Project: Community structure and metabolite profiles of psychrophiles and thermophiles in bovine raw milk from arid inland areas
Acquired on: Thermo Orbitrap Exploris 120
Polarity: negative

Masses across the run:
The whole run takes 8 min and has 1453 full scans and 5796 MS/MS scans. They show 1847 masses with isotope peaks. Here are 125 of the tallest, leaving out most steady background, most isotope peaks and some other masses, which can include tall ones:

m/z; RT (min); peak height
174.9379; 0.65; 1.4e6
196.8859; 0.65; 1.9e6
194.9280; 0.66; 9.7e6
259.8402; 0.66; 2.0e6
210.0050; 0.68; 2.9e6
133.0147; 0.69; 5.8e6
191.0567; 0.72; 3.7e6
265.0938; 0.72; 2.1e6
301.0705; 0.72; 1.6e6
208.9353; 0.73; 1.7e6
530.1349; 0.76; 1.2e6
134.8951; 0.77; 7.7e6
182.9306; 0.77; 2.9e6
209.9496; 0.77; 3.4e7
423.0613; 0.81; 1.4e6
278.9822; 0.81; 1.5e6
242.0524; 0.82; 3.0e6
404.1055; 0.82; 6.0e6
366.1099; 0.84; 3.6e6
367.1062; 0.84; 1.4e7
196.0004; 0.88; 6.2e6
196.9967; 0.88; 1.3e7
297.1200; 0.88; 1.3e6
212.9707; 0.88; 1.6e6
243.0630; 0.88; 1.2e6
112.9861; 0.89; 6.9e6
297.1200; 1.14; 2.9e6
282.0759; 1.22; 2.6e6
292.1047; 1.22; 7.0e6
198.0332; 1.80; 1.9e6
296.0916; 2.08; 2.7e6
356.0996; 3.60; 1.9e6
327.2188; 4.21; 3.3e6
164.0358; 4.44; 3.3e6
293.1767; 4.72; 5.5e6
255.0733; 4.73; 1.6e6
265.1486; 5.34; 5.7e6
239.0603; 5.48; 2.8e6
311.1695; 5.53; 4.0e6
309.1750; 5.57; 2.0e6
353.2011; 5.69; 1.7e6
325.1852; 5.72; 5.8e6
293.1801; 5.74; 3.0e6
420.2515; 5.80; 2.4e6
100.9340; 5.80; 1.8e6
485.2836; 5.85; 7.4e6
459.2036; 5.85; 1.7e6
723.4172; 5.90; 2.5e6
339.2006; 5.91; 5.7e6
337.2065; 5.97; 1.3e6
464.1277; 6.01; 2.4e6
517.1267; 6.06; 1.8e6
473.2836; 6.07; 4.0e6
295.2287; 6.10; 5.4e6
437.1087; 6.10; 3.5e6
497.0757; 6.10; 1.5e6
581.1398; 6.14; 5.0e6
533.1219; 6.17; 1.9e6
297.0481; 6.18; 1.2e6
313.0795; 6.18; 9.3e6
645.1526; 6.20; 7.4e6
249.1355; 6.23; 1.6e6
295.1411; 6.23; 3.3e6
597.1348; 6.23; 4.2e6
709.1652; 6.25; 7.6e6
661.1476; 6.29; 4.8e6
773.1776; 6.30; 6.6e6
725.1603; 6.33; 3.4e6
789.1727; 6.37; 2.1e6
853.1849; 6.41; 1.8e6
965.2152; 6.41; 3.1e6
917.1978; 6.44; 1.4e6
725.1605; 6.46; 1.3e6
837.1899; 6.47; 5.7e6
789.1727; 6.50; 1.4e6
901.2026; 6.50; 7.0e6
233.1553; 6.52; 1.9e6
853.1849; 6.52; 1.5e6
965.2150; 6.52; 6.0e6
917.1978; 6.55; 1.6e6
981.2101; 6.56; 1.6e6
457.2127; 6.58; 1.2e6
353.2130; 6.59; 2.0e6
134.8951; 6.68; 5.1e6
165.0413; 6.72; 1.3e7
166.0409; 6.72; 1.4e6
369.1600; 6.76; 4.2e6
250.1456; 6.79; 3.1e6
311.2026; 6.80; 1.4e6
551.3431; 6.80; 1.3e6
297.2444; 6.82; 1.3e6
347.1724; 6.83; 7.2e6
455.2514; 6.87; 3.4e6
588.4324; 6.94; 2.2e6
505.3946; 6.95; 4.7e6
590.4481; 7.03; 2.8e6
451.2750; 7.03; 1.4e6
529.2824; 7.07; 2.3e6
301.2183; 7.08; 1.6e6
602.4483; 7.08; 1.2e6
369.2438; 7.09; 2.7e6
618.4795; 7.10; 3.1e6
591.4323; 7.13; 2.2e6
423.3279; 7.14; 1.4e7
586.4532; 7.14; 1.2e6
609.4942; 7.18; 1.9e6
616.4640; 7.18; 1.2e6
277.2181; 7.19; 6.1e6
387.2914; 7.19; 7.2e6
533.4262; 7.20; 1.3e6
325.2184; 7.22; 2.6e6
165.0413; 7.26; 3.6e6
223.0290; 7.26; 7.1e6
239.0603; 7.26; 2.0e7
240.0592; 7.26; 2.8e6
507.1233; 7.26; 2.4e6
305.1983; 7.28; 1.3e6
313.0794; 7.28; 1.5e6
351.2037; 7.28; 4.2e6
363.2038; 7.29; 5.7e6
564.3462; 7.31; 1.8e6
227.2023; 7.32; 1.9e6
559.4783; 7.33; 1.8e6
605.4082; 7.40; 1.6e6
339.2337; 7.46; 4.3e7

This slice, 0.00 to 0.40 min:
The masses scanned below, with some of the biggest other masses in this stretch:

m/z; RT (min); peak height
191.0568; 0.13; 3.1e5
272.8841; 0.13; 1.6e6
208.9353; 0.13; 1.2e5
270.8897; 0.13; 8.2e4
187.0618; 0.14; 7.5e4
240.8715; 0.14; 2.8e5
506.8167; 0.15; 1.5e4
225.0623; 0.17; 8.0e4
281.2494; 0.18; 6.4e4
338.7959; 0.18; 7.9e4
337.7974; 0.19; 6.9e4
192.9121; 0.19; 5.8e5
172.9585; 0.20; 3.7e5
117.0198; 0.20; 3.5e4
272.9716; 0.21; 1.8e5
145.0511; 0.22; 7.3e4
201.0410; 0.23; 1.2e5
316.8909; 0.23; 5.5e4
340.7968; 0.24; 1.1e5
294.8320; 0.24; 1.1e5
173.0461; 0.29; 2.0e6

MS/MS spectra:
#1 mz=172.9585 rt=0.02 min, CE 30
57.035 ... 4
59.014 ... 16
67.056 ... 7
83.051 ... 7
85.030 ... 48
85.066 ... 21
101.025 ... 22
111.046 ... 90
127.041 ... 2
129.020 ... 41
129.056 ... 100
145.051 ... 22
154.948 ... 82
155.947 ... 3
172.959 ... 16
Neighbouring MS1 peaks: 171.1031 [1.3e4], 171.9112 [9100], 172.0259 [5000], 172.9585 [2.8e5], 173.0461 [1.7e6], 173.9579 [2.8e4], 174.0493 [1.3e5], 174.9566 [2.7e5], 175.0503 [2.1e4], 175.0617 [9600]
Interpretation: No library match. No confident formula. Losses from the precursor: H2O to 154.948. The spectrum may be mixed.

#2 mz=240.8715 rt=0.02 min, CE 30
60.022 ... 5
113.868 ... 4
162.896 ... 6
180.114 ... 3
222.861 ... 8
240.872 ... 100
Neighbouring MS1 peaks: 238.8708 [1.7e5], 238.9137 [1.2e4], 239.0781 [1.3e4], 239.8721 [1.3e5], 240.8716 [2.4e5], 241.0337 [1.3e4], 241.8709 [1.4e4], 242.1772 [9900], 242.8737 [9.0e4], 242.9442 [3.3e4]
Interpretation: Likely inorganic or metal-containing ion.

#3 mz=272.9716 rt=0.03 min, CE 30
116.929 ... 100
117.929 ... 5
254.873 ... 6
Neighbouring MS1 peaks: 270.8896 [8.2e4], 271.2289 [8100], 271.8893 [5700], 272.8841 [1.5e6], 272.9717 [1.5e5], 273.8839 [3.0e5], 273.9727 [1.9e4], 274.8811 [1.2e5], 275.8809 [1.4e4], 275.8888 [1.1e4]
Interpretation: Likely inorganic or metal-containing ion. The spectrum may be mixed.

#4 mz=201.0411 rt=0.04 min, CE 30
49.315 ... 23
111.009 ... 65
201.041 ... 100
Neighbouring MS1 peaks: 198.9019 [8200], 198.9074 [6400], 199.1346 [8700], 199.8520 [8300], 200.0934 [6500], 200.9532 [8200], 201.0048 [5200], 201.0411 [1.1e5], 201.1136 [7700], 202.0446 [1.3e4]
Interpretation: The ion is C8H9O6-. This scan alone may not settle the call.
Fragment ions:
111.009 C5H3O3- loss of C3H6O3
201.041 C8H9O6- precursor
Possible structures for C8H10O6 [M-H]- (probability):
2-[2-(2-ethoxy-2-oxoethyl)-3-oxooxiran-2-yl]acetic acid, CCOC(=O)CC1(CC(=O)O)OC1=O: 0.22
[5-(2-hydroxyethyl)-2-oxo-1,3-dioxol-4-yl]methyl acetate, CC(=O)OCc1oc(=O)oc1CCO: 0.12
2-(1,2-dihydroxypropyl)-1,3-dioxepine-4,7-dione, CC(O)C(O)C1OC(=O)C=CC(=O)O1: 0.08
something else: 0.58

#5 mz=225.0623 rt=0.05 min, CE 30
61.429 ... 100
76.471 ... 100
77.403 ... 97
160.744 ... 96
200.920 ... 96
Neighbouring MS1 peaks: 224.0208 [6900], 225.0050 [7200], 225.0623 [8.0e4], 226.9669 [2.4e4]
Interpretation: The ion is C7H13O8-. This scan alone may not settle the call. Much of the strong signal is not assigned to this ion.

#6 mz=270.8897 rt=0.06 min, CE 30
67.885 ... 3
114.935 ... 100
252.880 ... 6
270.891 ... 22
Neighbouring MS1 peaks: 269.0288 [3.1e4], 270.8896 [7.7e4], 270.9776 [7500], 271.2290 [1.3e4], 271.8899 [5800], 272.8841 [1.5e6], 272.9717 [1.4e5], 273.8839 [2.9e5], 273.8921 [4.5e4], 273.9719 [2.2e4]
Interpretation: Likely inorganic or metal-containing ion. This scan alone may not settle the call.

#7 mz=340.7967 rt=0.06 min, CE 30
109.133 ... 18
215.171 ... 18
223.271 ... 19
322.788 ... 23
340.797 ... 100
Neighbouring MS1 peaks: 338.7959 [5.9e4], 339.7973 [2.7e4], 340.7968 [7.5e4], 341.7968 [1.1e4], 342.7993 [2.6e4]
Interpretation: Likely inorganic or metal-containing ion. This scan alone may not settle the call.

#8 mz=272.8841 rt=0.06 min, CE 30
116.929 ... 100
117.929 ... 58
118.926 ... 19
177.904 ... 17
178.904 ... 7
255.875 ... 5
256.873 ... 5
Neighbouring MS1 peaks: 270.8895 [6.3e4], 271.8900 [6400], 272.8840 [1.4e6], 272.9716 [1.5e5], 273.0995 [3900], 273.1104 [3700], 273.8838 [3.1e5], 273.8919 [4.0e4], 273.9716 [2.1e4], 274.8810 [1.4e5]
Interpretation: Likely inorganic or metal-containing ion.

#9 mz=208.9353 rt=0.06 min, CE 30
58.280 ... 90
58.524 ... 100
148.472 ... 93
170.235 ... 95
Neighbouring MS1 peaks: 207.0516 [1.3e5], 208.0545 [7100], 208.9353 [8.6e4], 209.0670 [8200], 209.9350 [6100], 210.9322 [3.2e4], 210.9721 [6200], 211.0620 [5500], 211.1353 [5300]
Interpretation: Tentative composition C5H3Cl2N2OS-. This scan alone may not settle the call. Much of the strong signal is not assigned to this ion.

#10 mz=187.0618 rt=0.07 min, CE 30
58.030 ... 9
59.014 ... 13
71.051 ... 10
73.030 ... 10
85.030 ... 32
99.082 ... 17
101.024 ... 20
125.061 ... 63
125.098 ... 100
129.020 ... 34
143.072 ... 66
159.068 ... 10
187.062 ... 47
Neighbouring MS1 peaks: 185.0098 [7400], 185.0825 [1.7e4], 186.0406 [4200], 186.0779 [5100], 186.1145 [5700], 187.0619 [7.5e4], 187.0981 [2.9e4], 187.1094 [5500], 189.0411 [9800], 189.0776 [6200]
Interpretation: Ion C8H11O5-, likely [M-H]- of C8H12O5; structure open.
Fragment ions:
59.014 C2H3O2- loss of C6H8O3
71.051 C4H7O- loss of C4H4O4
73.030 C3H5O2- loss of C5H6O3
85.030 C4H5O2- loss of C4H6O3
99.082 C6H11O- loss of C2O4
101.024 C4H5O3- loss of C4H6O2
125.061 C7H9O2- loss of CH2O3
129.020 C5H5O4- loss of C3H6O
143.072 C7H11O3- loss of CO2
187.062 C8H11O5- precursor
Possible structures for C8H12O5 [M-H]- (probability):
5-ethyl-5-hydroxy-2,2-dimethyl-1,3-dioxane-4,6-dione, CCC1(O)C(=O)OC(C)(C)OC1=O: 0.17
3-(2,2-dimethyl-5-oxo-1,3-dioxolan-4-yl)propanoic acid, CC1(C)OC(=O)C(CCC(=O)O)O1: 0.11
something else: 0.72

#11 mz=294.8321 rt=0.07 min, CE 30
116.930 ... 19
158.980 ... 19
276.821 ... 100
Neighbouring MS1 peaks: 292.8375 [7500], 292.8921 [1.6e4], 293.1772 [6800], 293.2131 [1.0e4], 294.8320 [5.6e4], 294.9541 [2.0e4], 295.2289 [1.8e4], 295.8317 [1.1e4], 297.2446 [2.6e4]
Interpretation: Likely inorganic or metal-containing ion. This scan alone may not settle the call.

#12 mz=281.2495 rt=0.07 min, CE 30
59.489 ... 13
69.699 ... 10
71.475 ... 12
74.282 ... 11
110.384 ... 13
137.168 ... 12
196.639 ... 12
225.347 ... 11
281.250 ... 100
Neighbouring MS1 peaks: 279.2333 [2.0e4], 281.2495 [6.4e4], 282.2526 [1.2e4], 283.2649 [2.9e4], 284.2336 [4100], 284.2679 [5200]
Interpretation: The ion is C18H33O2-. This scan alone may not settle the call.

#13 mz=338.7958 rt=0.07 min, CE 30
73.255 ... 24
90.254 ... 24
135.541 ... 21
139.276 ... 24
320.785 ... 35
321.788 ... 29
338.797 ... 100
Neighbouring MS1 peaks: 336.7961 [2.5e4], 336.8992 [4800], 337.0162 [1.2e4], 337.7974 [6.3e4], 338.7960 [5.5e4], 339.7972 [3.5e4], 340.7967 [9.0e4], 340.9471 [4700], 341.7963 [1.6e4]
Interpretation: Likely inorganic or metal-containing ion. This scan alone may not settle the call.

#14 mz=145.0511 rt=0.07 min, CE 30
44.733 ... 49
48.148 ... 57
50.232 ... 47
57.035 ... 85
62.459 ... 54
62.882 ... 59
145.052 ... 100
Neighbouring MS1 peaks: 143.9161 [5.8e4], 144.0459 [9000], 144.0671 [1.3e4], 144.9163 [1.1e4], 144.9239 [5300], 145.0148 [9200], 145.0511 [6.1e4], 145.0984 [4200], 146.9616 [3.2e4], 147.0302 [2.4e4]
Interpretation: The ion is C6H9O4-. This scan alone may not settle the call. Much of the strong signal is not assigned to this ion.

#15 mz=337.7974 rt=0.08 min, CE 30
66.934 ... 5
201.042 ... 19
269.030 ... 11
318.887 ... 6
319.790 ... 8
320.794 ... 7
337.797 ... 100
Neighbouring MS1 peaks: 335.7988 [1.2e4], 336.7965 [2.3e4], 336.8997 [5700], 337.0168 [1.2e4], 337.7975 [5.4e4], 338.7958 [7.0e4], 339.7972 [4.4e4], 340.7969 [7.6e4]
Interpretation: Likely inorganic or metal-containing ion. This scan alone may not settle the call.

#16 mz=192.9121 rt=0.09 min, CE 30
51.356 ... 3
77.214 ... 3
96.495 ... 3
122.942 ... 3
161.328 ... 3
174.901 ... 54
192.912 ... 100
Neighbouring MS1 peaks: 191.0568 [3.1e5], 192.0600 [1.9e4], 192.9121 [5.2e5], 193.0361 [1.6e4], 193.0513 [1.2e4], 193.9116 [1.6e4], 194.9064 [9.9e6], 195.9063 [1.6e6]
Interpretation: Likely inorganic or metal-containing ion. This scan alone may not settle the call.

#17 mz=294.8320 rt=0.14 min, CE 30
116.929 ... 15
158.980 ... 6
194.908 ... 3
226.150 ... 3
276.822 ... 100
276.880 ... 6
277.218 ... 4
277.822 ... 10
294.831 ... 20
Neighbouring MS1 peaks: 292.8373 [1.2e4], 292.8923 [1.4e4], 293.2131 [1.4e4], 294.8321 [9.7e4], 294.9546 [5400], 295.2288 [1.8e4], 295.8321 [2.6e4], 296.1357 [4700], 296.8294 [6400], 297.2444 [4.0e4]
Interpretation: Likely inorganic or metal-containing ion.

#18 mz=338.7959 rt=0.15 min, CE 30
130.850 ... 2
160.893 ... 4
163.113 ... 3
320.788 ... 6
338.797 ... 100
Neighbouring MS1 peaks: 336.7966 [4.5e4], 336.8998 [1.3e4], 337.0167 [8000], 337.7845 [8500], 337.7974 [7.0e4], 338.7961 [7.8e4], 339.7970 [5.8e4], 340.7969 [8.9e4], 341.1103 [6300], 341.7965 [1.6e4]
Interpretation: Likely inorganic or metal-containing ion.

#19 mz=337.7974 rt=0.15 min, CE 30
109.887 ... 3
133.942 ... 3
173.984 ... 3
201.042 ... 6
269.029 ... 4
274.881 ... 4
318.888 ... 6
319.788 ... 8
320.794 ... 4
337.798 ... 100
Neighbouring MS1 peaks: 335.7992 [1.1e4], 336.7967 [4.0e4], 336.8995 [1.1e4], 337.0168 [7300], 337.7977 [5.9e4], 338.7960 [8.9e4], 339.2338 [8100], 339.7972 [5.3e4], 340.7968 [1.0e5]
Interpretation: Likely inorganic or metal-containing ion.

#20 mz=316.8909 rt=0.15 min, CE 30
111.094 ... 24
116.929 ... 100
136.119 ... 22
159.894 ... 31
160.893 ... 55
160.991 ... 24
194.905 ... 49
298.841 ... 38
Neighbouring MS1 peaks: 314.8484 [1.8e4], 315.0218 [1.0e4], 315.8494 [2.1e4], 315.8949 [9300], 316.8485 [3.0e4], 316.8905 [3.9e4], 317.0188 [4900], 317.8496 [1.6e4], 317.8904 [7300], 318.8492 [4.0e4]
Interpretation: Likely inorganic or metal-containing ion.

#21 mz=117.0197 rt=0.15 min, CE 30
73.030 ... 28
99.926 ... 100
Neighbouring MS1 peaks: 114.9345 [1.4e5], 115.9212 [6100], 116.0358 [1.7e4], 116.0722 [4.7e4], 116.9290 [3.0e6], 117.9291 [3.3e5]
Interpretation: Ion C4H5O4-, likely [M-H]- of C4H6O4; structure open. The spectrum may be mixed.

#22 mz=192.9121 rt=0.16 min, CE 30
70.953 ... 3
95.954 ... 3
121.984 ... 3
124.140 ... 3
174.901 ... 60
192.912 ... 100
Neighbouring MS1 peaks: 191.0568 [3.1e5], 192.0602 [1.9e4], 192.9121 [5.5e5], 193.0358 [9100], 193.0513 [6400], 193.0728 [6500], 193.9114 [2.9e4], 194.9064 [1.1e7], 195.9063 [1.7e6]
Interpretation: Likely inorganic or metal-containing ion.

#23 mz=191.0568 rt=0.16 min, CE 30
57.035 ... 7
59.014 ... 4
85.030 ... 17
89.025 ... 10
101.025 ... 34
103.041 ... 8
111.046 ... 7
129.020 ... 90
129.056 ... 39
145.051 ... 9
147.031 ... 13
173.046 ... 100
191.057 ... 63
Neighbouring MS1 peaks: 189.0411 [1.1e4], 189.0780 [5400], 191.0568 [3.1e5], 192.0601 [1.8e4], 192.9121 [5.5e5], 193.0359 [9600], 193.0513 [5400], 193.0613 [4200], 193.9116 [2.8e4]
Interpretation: The ion is C7H11O6-.
Fragment ions:
57.035 C3H5O- loss of C4H6O5
59.014 C2H3O2- loss of C5H8O4
85.030 C4H5O2- loss of C3H6O4
89.025 C3H5O3- loss of C4H6O3
101.025 C4H5O3- loss of C3H6O3
103.041 C4H7O3- loss of C3H4O3
111.046 C6H7O2- loss of CH4O4
129.020 C5H5O4- loss of C2H6O2
129.056 C6H9O3- loss of CH2O3
145.051 C6H9O4- loss of CH2O2
147.031 C5H7O5- loss of C2H4O
173.046 C7H9O5- loss of H2O
191.057 C7H11O6- precursor

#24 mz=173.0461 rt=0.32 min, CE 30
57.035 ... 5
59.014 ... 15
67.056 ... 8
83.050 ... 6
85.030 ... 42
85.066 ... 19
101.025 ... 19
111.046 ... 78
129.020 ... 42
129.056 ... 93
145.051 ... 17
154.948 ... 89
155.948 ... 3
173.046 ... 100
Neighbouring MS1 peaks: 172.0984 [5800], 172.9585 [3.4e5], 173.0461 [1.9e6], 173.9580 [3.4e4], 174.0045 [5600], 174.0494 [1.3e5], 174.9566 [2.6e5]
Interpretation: Ion C7H9O5-, likely [M-H]- of C7H10O5; structure open.
Fragment ions:
57.035 C3H5O- loss of C4H4O4
59.014 C2H3O2- loss of C5H6O3
67.056 C5H7- loss of C2H2O5
83.050 C5H7O- loss of C2H2O4
85.030 C4H5O2- loss of C3H4O3
85.066 C5H9O- loss of C2O4
101.025 C4H5O3- loss of C3H4O2
111.046 C6H7O2- loss of CH2O3
129.020 C5H5O4- loss of C2H4O
129.056 C6H9O3- loss of CO2
145.051 C6H9O4- loss of CO
173.046 C7H9O5- precursor
Possible structures for C7H10O5 [M-H]- (probability):
2-Oxoheptanedioic acid, O=C(O)CCCCC(=O)C(=O)O: 0.30
C=C(C(=O)O)C(O)CCC(=O)O (in silico): 0.05
2-(2-oxoethyl)pentanedioic acid, O=CCC(CCC(=O)O)C(=O)O: 0.04
O=C(O)CCC1OC(=O)CC1O (in silico): 0.03
something else: 0.58

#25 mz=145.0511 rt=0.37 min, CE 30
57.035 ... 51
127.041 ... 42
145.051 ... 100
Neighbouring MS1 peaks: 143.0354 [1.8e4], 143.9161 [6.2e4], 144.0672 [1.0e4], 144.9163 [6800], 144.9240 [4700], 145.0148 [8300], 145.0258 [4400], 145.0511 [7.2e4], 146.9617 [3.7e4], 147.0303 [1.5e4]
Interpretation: The ion is C6H9O4-.
Fragment ions:
57.035 C3H5O- loss of C3H4O3
127.041 C6H7O3- loss of H2O
145.051 C6H9O4- precursor

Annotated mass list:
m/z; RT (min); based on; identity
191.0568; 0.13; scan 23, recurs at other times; C7H11O6- (perhaps background, or a peak's tail)
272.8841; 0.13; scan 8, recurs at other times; probably an inorganic or metal-containing ion (perhaps background, or a peak's tail)
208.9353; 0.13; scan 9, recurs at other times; tentatively C5H3Cl2N2OS- (the spectrum may be mixed) (perhaps background, or a peak's tail)
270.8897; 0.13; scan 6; probably an inorganic or metal-containing ion
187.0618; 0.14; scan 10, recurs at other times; probably C8H12O5 [M-H]- (perhaps background, or a peak's tail)
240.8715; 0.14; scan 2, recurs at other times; probably an inorganic or metal-containing ion (perhaps background, or a peak's tail)
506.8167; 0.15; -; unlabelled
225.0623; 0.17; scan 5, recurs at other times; probably C7H13O8- (the spectrum may be mixed) (perhaps background, or a peak's tail)
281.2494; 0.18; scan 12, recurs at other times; probably C18H33O2- (perhaps background, or a peak's tail)
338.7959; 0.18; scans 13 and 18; probably an inorganic or metal-containing ion
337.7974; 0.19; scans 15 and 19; probably an inorganic or metal-containing ion
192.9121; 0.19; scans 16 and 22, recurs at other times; probably an inorganic or metal-containing ion (perhaps background, or a peak's tail)
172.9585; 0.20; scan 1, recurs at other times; unlabelled (perhaps background, or a peak's tail)
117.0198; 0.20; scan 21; probably C4H6O4 [M-H]- (the spectrum may be mixed)
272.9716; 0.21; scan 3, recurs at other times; probably an inorganic or metal-containing ion (perhaps background, or a peak's tail)
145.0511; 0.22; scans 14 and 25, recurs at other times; probably C6H9O4- (the spectrum may be mixed) (perhaps background, or a peak's tail)
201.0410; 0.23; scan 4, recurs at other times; probably C8H9O6- (perhaps background, or a peak's tail)
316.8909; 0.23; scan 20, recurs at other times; probably an inorganic or metal-containing ion (perhaps background, or a peak's tail)
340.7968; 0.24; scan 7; probably an inorganic or metal-containing ion
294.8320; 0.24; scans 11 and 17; probably an inorganic or metal-containing ion
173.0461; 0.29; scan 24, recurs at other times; probably C7H10O5 [M-H]- (perhaps background, or a peak's tail)